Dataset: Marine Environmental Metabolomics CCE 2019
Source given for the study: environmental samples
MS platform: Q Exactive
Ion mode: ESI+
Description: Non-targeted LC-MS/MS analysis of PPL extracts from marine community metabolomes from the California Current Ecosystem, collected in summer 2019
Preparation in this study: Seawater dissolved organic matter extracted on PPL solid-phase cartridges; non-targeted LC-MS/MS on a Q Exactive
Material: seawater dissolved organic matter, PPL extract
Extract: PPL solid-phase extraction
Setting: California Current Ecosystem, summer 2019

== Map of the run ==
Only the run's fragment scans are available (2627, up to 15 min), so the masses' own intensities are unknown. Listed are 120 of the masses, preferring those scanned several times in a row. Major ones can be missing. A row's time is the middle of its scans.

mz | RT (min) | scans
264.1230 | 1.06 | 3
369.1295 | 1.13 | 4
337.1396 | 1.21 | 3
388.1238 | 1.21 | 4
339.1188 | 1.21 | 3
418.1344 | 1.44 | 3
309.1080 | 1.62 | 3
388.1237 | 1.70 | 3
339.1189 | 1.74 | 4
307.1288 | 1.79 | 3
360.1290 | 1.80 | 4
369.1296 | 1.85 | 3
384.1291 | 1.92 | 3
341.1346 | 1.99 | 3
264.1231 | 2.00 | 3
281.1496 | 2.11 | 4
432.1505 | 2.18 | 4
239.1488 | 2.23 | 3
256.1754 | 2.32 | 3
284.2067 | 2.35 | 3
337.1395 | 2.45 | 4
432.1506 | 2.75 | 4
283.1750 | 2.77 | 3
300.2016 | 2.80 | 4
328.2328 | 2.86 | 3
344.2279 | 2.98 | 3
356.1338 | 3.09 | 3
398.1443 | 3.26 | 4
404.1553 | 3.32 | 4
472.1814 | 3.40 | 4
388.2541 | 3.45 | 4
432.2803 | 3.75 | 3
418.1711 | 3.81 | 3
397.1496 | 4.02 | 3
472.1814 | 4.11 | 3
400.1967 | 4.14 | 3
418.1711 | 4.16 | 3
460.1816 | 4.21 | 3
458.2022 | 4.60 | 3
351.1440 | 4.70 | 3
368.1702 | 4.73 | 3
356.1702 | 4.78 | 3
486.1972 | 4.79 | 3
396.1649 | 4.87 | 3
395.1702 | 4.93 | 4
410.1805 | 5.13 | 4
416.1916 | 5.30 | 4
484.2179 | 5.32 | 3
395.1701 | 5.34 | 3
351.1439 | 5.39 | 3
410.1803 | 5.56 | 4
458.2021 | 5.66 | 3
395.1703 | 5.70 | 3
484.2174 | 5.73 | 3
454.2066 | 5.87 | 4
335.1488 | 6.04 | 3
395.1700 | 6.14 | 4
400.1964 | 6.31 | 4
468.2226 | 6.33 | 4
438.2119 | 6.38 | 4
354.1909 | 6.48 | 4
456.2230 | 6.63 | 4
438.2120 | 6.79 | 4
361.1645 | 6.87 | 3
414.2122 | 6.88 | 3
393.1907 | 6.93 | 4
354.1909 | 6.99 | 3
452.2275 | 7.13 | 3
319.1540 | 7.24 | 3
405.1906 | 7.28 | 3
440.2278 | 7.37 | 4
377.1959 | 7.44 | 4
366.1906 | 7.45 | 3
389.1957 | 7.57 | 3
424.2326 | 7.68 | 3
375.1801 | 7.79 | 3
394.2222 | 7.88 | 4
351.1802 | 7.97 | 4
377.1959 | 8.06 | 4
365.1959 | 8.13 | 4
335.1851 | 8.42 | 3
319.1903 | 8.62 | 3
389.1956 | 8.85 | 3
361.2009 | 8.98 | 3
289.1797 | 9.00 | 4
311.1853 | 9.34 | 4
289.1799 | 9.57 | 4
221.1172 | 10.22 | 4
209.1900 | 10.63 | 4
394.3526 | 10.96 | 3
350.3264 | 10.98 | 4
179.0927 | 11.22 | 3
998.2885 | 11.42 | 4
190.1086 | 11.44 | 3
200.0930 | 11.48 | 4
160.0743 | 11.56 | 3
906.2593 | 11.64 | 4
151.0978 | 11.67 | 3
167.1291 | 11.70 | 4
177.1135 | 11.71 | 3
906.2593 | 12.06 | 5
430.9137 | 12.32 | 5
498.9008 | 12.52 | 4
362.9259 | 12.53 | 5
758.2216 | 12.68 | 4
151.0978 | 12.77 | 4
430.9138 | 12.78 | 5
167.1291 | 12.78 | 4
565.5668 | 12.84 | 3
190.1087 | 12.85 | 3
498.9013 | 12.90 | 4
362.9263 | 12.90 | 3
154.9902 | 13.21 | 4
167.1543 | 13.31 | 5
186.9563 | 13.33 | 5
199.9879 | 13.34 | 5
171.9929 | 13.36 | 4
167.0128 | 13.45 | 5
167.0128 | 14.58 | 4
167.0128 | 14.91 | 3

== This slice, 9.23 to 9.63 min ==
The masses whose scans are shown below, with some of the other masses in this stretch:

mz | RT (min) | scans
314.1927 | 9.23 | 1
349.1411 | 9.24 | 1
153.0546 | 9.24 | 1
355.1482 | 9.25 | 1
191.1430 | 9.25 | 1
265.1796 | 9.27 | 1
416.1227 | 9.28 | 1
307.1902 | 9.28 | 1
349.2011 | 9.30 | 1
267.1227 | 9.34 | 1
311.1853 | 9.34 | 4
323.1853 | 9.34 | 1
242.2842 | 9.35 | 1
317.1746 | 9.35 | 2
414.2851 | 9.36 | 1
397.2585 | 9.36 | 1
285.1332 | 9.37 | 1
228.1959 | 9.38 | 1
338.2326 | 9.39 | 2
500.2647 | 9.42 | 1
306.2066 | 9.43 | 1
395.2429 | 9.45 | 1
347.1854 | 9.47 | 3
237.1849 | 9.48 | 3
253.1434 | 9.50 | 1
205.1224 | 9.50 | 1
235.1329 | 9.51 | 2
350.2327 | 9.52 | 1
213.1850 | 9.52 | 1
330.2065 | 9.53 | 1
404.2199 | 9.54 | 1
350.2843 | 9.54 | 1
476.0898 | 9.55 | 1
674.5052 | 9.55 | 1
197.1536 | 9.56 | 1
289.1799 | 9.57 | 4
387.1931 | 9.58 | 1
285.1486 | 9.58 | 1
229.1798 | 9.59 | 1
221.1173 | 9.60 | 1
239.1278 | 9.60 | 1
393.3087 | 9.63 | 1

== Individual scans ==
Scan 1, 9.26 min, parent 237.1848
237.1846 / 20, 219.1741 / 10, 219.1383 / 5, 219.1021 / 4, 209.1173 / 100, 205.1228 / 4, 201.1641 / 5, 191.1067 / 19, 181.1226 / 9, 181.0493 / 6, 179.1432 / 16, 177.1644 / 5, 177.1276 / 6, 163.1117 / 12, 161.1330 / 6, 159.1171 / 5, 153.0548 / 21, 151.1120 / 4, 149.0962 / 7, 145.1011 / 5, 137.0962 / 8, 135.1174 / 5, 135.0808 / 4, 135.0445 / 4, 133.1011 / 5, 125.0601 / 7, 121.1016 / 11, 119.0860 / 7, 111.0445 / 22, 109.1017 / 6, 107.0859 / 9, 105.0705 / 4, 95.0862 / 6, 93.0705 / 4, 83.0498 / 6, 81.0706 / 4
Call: Ion C15H25O2+, likely [M+H]+ of C15H24O2; structure open. Much of the strong signal is not assigned to this ion.

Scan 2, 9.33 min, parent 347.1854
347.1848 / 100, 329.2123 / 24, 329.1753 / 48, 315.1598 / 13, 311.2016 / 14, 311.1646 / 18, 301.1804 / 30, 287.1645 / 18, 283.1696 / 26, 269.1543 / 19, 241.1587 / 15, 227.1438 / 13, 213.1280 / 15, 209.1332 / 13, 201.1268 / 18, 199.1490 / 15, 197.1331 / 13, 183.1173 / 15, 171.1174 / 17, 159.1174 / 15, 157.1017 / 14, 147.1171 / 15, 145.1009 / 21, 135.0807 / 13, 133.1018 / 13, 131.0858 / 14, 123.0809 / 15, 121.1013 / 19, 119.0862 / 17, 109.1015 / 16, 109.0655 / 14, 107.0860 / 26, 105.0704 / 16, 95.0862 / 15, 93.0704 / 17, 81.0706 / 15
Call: Ion formula C20H27O5+; adduct and structure open. Estimated probability 1.00.
Peak formulas, by exact mass:
  347.1848: precursor
  329.1753: C20H25O4+ (H2O lost)
  315.1598: C19H23O4+ (CH4O lost)
  311.1646: C20H23O3+ (2 H2O lost)
  301.1804: C19H25O3+ (CH2O2 lost)
  287.1645: C18H23O3+ (C2H4O2 lost)
  283.1696: C19H23O2+ (CH2O2 + H2O lost)
  269.1543: C18H21O2+ (C2H6O3 lost)
  241.1587: C17H21O+
  227.1438: C16H19O+
  213.1280: C15H17O+
  209.1332: C16H17+
  199.1490: C15H19+
  197.1331: C15H17+
  183.1173: C14H15+
  171.1174: C13H15+
  159.1174: C12H15+
  157.1017: C12H13+
  147.1171: C11H15+
  145.1009: C11H13+
  135.0807: C9H11O+
  133.1018: C10H13+
  131.0858: C10H11+
  123.0809: C8H11O+
  121.1013: C9H13+
  119.0862: C9H11+
  109.1015: C8H13+
  109.0655: C7H9O+
  107.0860: C8H11+
  105.0704: C8H9+
  95.0862: C7H11+
  93.0704: C7H9+
  81.0706: C6H9+

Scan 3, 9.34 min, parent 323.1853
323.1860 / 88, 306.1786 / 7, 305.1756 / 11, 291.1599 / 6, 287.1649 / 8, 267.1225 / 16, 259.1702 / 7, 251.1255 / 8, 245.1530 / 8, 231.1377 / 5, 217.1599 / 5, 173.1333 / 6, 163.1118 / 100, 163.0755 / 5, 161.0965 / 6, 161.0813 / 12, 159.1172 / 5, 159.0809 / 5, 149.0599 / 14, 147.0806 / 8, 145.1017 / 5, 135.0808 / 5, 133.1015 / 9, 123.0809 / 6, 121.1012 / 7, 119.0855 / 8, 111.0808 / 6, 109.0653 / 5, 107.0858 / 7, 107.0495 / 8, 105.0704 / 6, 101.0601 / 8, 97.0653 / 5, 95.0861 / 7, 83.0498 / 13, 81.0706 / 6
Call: Ion formula C18H27O5+; adduct and structure open. Estimated probability 0.99.
Peak formulas, by exact mass:
  323.1860: precursor
  305.1756: C18H25O4+ (H2O lost)
  291.1599: C17H23O4+ (CH4O lost)
  287.1649: C18H23O3+ (2 H2O lost)
  259.1702: C17H23O2+ (CH2O2 + H2O lost)
  217.1599: C15H21O+
  173.1333: C13H17+
  163.1118: C11H15O+
  163.0755: C10H11O2+
  161.0965: C11H13O+
  161.0813: C7H13O4+
  159.1172: C12H15+
  159.0809: C11H11O+
  149.0599: C9H9O2+
  147.0806: C10H11O+
  145.1017: C11H13+
  135.0808: C9H11O+
  133.1015: C10H13+
  123.0809: C8H11O+
  121.1012: C9H13+
  119.0855: C9H11+
  111.0808: C7H11O+
  109.0653: C7H9O+
  107.0858: C8H11+
  107.0495: C7H7O+
  105.0704: C8H9+
  101.0601: C5H9O2+
  97.0653: C6H9O+
  95.0861: C7H11+
  83.0498: C5H7O+
  81.0706: C6H9+

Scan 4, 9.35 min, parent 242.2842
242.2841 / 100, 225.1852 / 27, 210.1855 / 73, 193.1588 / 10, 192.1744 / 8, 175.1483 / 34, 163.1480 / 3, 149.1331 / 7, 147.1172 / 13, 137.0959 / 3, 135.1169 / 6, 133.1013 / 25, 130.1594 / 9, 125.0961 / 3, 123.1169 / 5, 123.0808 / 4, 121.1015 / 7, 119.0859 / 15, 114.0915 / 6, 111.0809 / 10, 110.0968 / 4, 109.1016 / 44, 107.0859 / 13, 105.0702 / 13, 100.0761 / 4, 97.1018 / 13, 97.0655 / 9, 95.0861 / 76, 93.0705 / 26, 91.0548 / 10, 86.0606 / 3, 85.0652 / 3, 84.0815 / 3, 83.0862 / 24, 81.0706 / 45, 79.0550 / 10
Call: Best ion formula, uncertain: C16H36N+.

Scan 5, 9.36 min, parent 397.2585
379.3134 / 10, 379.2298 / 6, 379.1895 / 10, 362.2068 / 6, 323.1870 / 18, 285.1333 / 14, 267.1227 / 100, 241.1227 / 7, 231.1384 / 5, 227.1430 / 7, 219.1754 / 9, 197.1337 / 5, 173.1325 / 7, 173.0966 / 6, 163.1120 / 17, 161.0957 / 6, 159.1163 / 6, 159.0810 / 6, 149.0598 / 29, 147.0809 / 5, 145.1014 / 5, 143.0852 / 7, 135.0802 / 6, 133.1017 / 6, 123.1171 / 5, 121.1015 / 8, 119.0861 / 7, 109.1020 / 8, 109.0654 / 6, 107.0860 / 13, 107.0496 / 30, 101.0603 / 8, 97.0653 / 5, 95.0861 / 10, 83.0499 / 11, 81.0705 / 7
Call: Ion C22H37O6+, likely [M+H]+ of C22H36O6; structure open. Estimated probability 0.88.
Peak formulas, by exact mass:
  323.1870: C18H27O5+ (C4H10O lost)
  285.1333: C14H21O6+
  219.1754: C15H23O+
  197.1337: C15H17+
  173.1325: C13H17+
  163.1120: C11H15O+
  161.0957: C11H13O+
  159.0810: C11H11O+
  149.0598: C9H9O2+
  147.0809: C10H11O+
  145.1014: C11H13+
  143.0852: C11H11+
  135.0802: C9H11O+
  133.1017: C10H13+
  123.1171: C9H15+
  121.1015: C9H13+
  119.0861: C9H11+
  109.1020: C8H13+
  109.0654: C7H9O+
  107.0860: C8H11+
  107.0496: C7H7O+
  101.0603: C5H9O2+
  97.0653: C6H9O+
  95.0861: C7H11+
  83.0499: C5H7O+
  81.0705: C6H9+
Possible structures for C22H36O6 [M+H]+ (probability):
  CC(C)(C)c1cc(CCC(=O)OCC(CO)(CO)CO)cc(C(C)(C)C)c1O: 0.44
  none of these: 0.56

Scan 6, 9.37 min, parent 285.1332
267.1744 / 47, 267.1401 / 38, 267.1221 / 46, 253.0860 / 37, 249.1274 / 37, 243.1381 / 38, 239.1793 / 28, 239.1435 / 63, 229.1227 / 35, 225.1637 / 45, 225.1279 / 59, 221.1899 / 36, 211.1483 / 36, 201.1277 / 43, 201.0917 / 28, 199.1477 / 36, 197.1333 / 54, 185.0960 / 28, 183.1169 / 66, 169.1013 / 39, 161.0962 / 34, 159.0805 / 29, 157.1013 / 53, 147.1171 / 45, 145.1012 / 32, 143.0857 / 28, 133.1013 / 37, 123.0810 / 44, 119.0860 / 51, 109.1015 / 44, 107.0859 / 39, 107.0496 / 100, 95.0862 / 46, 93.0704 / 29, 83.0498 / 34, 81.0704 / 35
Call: Best ion formula, uncertain: C14H21O6+. Estimated probability 0.82.
Peak formulas, by exact mass:
  201.0917: C13H13O2+
  185.0960: C13H13O+
  169.1013: C13H13+
  161.0962: C11H13O+
  159.0805: C11H11O+
  157.1013: C12H13+
  147.1171: C11H15+
  145.1012: C11H13+
  143.0857: C11H11+
  133.1013: C10H13+
  123.0810: C8H11O+
  119.0860: C9H11+
  109.1015: C8H13+
  107.0859: C8H11+
  107.0496: C7H7O+
  95.0862: C7H11+
  93.0704: C7H9+
  83.0498: C5H7O+
  81.0704: C6H9+

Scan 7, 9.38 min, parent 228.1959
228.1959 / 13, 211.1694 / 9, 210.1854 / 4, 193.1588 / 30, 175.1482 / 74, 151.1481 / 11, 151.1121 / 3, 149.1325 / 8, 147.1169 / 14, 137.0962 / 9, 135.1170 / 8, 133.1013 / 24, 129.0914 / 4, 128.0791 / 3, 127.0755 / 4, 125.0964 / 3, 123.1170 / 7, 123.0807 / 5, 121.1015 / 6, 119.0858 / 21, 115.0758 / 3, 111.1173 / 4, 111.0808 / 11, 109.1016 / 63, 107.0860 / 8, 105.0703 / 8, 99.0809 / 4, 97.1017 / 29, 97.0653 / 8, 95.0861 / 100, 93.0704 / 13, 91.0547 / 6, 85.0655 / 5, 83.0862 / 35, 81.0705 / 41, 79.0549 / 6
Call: Ion formula C13H26NO2+; adduct and structure open. Estimated probability 1.00. Likely class: Fatty Acyls.
Peak formulas, by exact mass:
  228.1959: precursor
  211.1694: C13H23O2+ (NH3 lost)
  193.1588: C13H21O+ (H2O + NH3 lost)
  175.1482: C13H19+ (2 H2O + NH3 lost)
  151.1481: C11H19+ (C2H7NO2 lost)
  149.1325: C11H17+
  147.1169: C11H15+
  135.1170: C10H15+
  133.1013: C10H13+
  127.0755: C7H11O2+
  123.1170: C9H15+
  123.0807: C8H11O+
  121.1015: C9H13+
  119.0858: C9H11+
  111.0808: C7H11O+
  109.1016: C8H13+
  107.0860: C8H11+
  105.0703: C8H9+
  97.1017: C7H13+
  97.0653: C6H9O+
  95.0861: C7H11+
  93.0704: C7H9+
  91.0547: C7H7+
  85.0655: C5H9O+
  83.0862: C6H11+
  81.0705: C6H9+
  79.0549: C6H7+

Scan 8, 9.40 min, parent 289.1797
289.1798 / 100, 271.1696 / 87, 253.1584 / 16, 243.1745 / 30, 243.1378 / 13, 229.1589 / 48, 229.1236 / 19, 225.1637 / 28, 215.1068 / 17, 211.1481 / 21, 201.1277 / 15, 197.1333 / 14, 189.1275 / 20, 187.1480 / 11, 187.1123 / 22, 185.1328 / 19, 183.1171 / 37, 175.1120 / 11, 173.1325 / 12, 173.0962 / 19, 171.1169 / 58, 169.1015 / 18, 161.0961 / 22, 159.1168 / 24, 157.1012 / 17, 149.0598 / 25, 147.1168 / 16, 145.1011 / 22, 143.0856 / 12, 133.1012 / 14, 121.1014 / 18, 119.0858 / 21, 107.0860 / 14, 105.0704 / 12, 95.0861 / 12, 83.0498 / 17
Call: Ion formula C18H25O3+; adduct and structure open. Estimated probability 1.00.
Peak formulas, by exact mass:
  289.1798: precursor
  271.1696: C18H23O2+ (H2O lost)
  243.1745: C17H23O+ (CH2O2 lost)
  229.1589: C16H21O+ (C2H4O2 lost)
  229.1236: C15H17O2+ (C3H8O lost)
  225.1637: C17H21+ (CH2O2 + H2O lost)
  215.1068: C14H15O2+ (C4H10O lost)
  211.1481: C16H19+ (C2H6O3 lost)
  201.1277: C14H17O+ (C4H8O2 lost)
  197.1333: C15H17+ (C3H8O3 lost)
  189.1275: C13H17O+
  187.1480: C14H19+
  187.1123: C13H15O+
  185.1328: C14H17+
  183.1171: C14H15+
  175.1120: C12H15O+
  173.1325: C13H17+
  171.1169: C13H15+
  169.1015: C13H13+
  161.0961: C11H13O+
  159.1168: C12H15+
  157.1012: C12H13+
  149.0598: C9H9O2+
  147.1168: C11H15+
  145.1011: C11H13+
  143.0856: C11H11+
  133.1012: C10H13+
  121.1014: C9H13+
  119.0858: C9H11+
  107.0860: C8H11+
  105.0704: C8H9+
  95.0861: C7H11+
  83.0498: C5H7O+

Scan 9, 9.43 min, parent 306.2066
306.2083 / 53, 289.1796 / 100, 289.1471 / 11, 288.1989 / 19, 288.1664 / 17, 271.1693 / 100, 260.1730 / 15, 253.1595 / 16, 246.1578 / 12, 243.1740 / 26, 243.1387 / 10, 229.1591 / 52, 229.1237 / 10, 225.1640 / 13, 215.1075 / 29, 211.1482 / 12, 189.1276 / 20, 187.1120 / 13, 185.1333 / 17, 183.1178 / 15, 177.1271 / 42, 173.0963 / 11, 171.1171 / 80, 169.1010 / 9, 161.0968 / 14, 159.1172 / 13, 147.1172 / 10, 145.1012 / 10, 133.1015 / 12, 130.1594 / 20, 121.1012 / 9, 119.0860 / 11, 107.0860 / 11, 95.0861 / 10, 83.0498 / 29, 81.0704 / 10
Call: Ion C18H28NO3+, likely [M+NH4]+ of C18H24O3; structure open. Estimated probability 0.94.
Peak formulas, by exact mass:
  306.2083: precursor
  271.1693: C18H23O2+ (H2O + NH3 lost)
  253.1595: C18H21O+ (2 H2O + NH3 lost)
  243.1387: C16H19O2+
  229.1591: C16H21O+ (C2H7NO2 lost)
  229.1237: C15H17O2+
  225.1640: C17H21+
  211.1482: C16H19+
  189.1276: C13H17O+
  187.1120: C13H15O+
  185.1333: C14H17+
  177.1271: C12H17O+
  171.1171: C13H15+
  161.0968: C11H13O+
  159.1172: C12H15+
  147.1172: C11H15+
  145.1012: C11H13+
  133.1015: C10H13+
  121.1012: C9H13+
  119.0860: C9H11+
  107.0860: C8H11+
  95.0861: C7H11+
  83.0498: C5H7O+
  81.0704: C6H9+

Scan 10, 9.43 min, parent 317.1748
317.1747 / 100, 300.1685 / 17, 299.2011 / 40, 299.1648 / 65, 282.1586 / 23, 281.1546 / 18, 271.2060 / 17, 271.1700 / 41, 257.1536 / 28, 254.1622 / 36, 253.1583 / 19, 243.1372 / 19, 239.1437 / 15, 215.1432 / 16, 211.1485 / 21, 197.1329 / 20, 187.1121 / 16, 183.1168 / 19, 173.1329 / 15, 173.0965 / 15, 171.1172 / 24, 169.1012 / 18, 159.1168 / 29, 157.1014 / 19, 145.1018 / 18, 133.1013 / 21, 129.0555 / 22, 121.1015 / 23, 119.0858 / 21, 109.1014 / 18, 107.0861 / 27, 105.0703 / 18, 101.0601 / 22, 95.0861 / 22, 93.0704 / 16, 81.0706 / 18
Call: Ion formula C19H25O4+; adduct and structure open. Estimated probability 0.99.
Peak formulas, by exact mass:
  317.1747: precursor
  299.1648: C19H23O3+ (H2O lost)
  281.1546: C19H21O2+ (2 H2O lost)
  271.1700: C18H23O2+ (CH2O2 lost)
  257.1536: C17H21O2+ (C2H4O2 lost)
  239.1437: C17H19O+ (C2H6O3 lost)
  215.1432: C15H19O+
  211.1485: C16H19+
  197.1329: C15H17+
  187.1121: C13H15O+
  183.1168: C14H15+
  173.1329: C13H17+
  171.1172: C13H15+
  169.1012: C13H13+
  159.1168: C12H15+
  157.1014: C12H13+
  145.1018: C11H13+
  133.1013: C10H13+
  129.0555: C6H9O3+
  121.1015: C9H13+
  119.0858: C9H11+
  109.1014: C8H13+
  107.0861: C8H11+
  105.0703: C8H9+
  101.0601: C5H9O2+
  95.0861: C7H11+
  93.0704: C7H9+
  81.0706: C6H9+
Possible structures for C19H24O4 [M+H]+ (probability):
  gibberellin A9, C=C1CC23CC1CCC2C12CCCC(C)(C(=O)O1)C2C3C(=O)O: 0.12
  none of these: 0.88

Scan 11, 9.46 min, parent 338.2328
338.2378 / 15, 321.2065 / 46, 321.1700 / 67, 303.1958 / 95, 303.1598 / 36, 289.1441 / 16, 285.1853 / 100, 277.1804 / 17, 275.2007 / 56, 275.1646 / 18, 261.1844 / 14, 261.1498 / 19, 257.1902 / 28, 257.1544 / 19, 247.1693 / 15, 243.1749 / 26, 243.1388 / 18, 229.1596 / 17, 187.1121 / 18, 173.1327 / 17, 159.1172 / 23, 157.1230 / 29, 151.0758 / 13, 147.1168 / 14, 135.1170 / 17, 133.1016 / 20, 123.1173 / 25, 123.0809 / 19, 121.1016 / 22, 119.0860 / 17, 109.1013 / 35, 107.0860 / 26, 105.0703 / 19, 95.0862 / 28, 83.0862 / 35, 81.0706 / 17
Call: Ion C19H32NO4+, likely [M+NH4]+ of C19H28O4; structure open. Estimated probability 0.94.
Peak formulas, by exact mass:
  338.2378: precursor
  321.2065: C19H29O4+ (NH3 lost)
  303.1958: C19H27O3+ (H2O + NH3 lost)
  285.1853: C19H25O2+ (2 H2O + NH3 lost)
  277.1804: C17H25O3+ (C2H7NO lost)
  275.2007: C18H27O2+ (CH5NO2 lost)
  275.1646: C17H23O3+
  261.1498: C16H21O3+
  257.1902: C18H25O+
  257.1544: C17H21O2+
  247.1693: C16H23O2+ (C3H9NO2 lost)
  243.1749: C17H23O+
  243.1388: C16H19O2+
  229.1596: C16H21O+
  173.1327: C13H17+
  159.1172: C12H15+
  157.1230: C9H17O2+
  151.0758: C9H11O2+
  147.1168: C11H15+
  135.1170: C10H15+
  133.1016: C10H13+
  123.1173: C9H15+
  123.0809: C8H11O+
  121.1016: C9H13+
  119.0860: C9H11+
  109.1013: C8H13+
  107.0860: C8H11+
  105.0703: C8H9+
  95.0862: C7H11+
  83.0862: C6H11+
  81.0706: C6H9+

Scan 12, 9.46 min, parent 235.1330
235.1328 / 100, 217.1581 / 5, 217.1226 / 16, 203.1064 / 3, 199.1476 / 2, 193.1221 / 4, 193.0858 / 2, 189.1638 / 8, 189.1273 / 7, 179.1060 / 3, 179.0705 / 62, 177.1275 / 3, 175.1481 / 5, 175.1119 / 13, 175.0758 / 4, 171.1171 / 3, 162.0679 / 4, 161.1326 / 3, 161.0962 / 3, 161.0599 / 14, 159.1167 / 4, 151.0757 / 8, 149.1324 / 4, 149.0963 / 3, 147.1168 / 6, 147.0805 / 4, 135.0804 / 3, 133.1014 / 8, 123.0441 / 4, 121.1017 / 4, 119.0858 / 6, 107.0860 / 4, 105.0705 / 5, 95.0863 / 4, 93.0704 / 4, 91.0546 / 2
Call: Ion formula C14H19O3+; adduct and structure open. Estimated probability 1.00.
Peak formulas, by exact mass:
  235.1328: precursor
  217.1226: C14H17O2+ (H2O lost)
  203.1064: C13H15O2+ (CH4O lost)
  193.1221: C12H17O2+ (C2H2O lost)
  189.1273: C13H17O+ (CH2O2 lost)
  179.0705: C10H11O3+ (C4H8 lost)
  177.1275: C12H17O+ (C2H2O2 lost)
  175.1119: C12H15O+ (C2H4O2 lost)
  175.0758: C11H11O2+ (C3H8O lost)
  171.1171: C13H15+ (CH2O2 + H2O lost)
  161.1326: C12H17+ (C2H2O3 lost)
  161.0962: C11H13O+ (C3H6O2 lost)
  161.0599: C10H9O2+ (C4H10O lost)
  159.1167: C12H15+ (C2H4O3 lost)
  151.0757: C9H11O2+ (C5H8O lost)
  149.1324: C11H17+ (C3H2O3 lost)
  149.0963: C10H13O+ (C4H6O2 lost)
  147.1168: C11H15+ (C3H4O3 lost)
  147.0805: C10H11O+ (C4H8O2 lost)
  135.0804: C9H11O+
  133.1014: C10H13+
  123.0441: C7H7O2+
  121.1017: C9H13+
  119.0858: C9H11+
  107.0860: C8H11+
  105.0705: C8H9+
  95.0863: C7H11+
  93.0704: C7H9+

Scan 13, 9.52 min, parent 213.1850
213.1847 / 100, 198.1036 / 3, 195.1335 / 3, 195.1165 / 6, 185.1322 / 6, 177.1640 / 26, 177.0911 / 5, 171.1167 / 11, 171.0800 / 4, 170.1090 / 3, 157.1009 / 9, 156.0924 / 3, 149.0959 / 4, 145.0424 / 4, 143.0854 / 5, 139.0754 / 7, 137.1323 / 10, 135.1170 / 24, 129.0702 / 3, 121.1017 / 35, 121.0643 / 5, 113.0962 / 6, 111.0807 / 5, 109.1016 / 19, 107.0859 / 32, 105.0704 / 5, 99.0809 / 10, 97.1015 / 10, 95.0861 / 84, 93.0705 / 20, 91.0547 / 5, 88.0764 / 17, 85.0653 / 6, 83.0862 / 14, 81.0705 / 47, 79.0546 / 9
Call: Ion formula C13H25O2+; adduct and structure open. Estimated probability 1.00.
Peak formulas, by exact mass:
  213.1847: precursor
  177.1640: C13H21+ (2 H2O lost)
  137.1323: C10H17+ (C3H8O2 lost)
  135.1170: C10H15+
  113.0962: C7H13O+
  111.0807: C7H11O+
  109.1016: C8H13+
  107.0859: C8H11+
  105.0704: C8H9+
  99.0809: C6H11O+
  97.1015: C7H13+
  95.0861: C7H11+
  93.0705: C7H9+
  91.0547: C7H7+
  85.0653: C5H9O+
  83.0862: C6H11+
  81.0705: C6H9+
  79.0546: C6H7+

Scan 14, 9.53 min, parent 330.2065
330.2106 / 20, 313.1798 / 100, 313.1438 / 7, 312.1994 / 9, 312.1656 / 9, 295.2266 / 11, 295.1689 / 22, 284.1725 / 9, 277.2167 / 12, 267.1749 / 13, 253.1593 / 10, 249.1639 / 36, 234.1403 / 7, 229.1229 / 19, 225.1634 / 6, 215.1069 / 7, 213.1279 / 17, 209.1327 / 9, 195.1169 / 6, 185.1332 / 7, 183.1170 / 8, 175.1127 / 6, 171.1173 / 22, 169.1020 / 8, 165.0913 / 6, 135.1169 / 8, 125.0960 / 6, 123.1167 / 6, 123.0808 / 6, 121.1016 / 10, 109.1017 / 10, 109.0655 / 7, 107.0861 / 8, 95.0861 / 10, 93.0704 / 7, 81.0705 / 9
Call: Ion C20H28NO3+, likely [M+NH4]+ of C20H24O3; structure open.

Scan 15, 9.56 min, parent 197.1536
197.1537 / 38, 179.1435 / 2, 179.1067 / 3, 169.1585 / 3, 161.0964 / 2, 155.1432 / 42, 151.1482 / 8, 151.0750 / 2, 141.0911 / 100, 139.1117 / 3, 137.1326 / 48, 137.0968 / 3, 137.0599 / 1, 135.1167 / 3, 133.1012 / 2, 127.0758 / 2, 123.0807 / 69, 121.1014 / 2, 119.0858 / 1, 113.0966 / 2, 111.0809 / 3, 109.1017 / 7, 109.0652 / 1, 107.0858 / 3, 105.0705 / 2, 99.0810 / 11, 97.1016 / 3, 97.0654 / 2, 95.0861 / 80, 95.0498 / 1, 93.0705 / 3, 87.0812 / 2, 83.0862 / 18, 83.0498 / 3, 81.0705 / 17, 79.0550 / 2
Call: Ion formula C12H21O2+; adduct and structure open. Estimated probability 1.00.
Peak formulas, by exact mass:
  197.1537: precursor
  155.1432: C10H19O+ (C2H2O lost)
  151.1482: C11H19+ (CH2O2 lost)
  141.0911: C8H13O2+ (C4H8 lost)
  137.1326: C10H17+ (C2H4O2 lost)
  123.0807: C8H11O+ (C4H10O lost)
  109.1017: C8H13+ (C4H8O2 lost)
  99.0810: C6H11O+ (C6H10O lost)
  95.0861: C7H11+
  83.0862: C6H11+
  81.0705: C6H9+

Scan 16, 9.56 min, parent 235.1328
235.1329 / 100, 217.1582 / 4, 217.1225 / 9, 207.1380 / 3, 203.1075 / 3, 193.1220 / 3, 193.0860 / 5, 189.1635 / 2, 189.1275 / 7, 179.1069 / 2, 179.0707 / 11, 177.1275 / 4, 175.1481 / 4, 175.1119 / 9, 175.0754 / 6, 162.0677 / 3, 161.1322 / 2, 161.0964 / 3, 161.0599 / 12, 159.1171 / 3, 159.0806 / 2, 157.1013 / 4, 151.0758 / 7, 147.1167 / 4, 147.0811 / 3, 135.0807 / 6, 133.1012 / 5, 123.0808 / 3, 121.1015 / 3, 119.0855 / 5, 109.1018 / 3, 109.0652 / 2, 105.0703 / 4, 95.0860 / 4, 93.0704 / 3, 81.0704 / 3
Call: Ion formula C14H19O3+; adduct and structure open. Estimated probability 1.00.
Peak formulas, by exact mass:
  235.1329: precursor
  217.1225: C14H17O2+ (H2O lost)
  207.1380: C13H19O2+ (CO lost)
  203.1075: C13H15O2+ (CH4O lost)
  193.0860: C11H13O3+ (C3H6 lost)
  189.1275: C13H17O+ (CH2O2 lost)
  179.1069: C11H15O2+ (C3H4O lost)
  179.0707: C10H11O3+ (C4H8 lost)
  177.1275: C12H17O+ (C2H2O2 lost)
  175.1119: C12H15O+ (C2H4O2 lost)
  175.0754: C11H11O2+ (C3H8O lost)
  162.0677: C10H10O2+•
  161.1322: C12H17+ (C2H2O3 lost)
  161.0964: C11H13O+ (C3H6O2 lost)
  161.0599: C10H9O2+ (C4H10O lost)
  159.1171: C12H15+ (C2H4O3 lost)
  159.0806: C11H11O+ (C3H8O2 lost)
  157.1013: C12H13+ (C2H6O3 lost)
  151.0758: C9H11O2+ (C5H8O lost)
  147.1167: C11H15+ (C3H4O3 lost)
  147.0811: C10H11O+ (C4H8O2 lost)
  135.0807: C9H11O+
  133.1012: C10H13+
  123.0808: C8H11O+
  121.1015: C9H13+
  119.0855: C9H11+
  109.1018: C8H13+
  109.0652: C7H9O+
  105.0703: C8H9+
  95.0860: C7H11+
  93.0704: C7H9+
  81.0704: C6H9+

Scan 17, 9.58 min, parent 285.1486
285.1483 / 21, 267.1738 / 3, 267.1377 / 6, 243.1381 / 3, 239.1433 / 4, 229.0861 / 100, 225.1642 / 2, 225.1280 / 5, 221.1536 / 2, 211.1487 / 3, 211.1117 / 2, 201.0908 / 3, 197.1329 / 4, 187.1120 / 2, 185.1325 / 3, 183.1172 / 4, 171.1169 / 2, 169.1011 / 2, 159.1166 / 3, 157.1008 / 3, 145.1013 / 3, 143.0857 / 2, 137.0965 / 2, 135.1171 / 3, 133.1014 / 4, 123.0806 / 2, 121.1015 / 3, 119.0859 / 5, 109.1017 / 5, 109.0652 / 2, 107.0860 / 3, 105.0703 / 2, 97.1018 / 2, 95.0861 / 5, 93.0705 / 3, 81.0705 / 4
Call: Ion formula C18H21O3+; adduct and structure open. Estimated probability 1.00.
Peak formulas, by exact mass:
  285.1483: precursor
  229.0861: C14H13O3+ (C4H8 lost)
  225.1280: C16H17O+ (C2H4O2 lost)
  197.1329: C15H17+ (C3H4O3 lost)
  133.1014: C10H13+
  119.0859: C9H11+
  109.1017: C8H13+
  95.0861: C7H11+

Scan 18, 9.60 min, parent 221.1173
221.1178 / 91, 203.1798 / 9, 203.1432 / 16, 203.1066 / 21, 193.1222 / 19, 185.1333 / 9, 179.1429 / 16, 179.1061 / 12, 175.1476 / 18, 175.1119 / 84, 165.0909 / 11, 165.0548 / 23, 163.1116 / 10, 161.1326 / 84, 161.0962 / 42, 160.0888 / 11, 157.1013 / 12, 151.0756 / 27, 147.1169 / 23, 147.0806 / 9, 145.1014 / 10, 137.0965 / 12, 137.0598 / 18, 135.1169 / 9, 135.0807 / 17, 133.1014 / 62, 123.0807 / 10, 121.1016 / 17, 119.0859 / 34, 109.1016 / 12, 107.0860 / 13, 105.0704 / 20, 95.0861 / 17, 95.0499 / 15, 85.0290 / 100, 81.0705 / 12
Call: Ion formula C13H17O3+; adduct and structure open. Estimated probability 1.00.
Peak formulas, by exact mass:
  221.1178: precursor
  203.1066: C13H15O2+ (H2O lost)
  193.1222: C12H17O2+ (CO lost)
  175.1119: C12H15O+ (CH2O2 lost)
  165.0909: C10H13O2+ (C3H4O lost)
  165.0548: C9H9O3+ (C4H8 lost)
  163.1116: C11H15O+ (C2H2O2 lost)
  161.0962: C11H13O+ (C2H4O2 lost)
  160.0888: C11H12O+•
  157.1013: C12H13+ (CH2O2 + H2O lost)
  151.0756: C9H11O2+ (C4H6O lost)
  147.1169: C11H15+ (C2H2O3 lost)
  147.0806: C10H11O+ (C3H6O2 lost)
  145.1014: C11H13+ (C2H4O3 lost)
  137.0965: C9H13O+ (C4H4O2 lost)
  137.0598: C8H9O2+ (C5H8O lost)
  135.1169: C10H15+ (C3H2O3 lost)
  135.0807: C9H11O+ (C4H6O2 lost)
  133.1014: C10H13+ (C3H4O3 lost)
  123.0807: C8H11O+ (C5H6O2 lost)
  121.1016: C9H13+
  119.0859: C9H11+
  109.1016: C8H13+
  107.0860: C8H11+
  105.0704: C8H9+
  95.0861: C7H11+
  95.0499: C6H7O+
  85.0290: C4H5O2+
  81.0705: C6H9+

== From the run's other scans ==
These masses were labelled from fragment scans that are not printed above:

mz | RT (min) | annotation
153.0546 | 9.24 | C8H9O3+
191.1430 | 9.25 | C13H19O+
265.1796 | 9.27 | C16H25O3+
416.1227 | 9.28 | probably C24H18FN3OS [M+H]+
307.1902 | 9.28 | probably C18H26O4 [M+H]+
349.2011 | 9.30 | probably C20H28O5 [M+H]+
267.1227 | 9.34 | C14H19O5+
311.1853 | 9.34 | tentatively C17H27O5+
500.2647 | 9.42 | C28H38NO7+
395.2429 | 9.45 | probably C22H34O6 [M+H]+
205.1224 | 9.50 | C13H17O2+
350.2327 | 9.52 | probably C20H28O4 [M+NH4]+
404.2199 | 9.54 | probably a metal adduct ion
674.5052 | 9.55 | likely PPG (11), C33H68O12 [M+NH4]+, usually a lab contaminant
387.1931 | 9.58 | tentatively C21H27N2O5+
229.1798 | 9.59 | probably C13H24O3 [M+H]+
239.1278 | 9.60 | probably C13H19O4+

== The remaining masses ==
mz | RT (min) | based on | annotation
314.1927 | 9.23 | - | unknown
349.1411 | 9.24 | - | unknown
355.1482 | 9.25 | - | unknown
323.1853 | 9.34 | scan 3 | C18H27O5+
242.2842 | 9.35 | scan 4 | tentatively C16H36N+
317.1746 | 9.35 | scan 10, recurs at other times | C19H25O4+ (perhaps background, or a peak's tail)
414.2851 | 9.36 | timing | probably [M+NH4]+ of the molecule that gives 397.2585 (C22H36O6)
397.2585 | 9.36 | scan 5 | probably C22H36O6 [M+H]+
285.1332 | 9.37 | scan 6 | tentatively C14H21O6+
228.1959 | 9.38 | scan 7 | C13H26NO2+
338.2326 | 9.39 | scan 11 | probably C19H28O4 [M+NH4]+
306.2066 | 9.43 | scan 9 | probably C18H24O3 [M+NH4]+
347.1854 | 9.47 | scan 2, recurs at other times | C20H27O5+ (perhaps background, or a peak's tail)
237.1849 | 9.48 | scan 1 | probably C15H24O2 [M+H]+ (the spectrum may be mixed)
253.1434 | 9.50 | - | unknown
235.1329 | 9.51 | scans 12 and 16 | C14H19O3+
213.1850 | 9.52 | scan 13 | C13H25O2+
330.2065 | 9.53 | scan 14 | probably C20H24O3 [M+NH4]+
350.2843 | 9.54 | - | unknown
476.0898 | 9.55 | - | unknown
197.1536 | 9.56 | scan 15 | C12H21O2+
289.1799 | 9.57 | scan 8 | C18H25O3+
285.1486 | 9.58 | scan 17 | C18H21O3+
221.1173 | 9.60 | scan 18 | C13H17O3+
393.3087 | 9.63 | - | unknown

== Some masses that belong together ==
- At 9.36 min, 2 masses probably come from one molecule, C22H36O6: 397.2585 [M+H]+ and 414.2851 [M+NH4]+.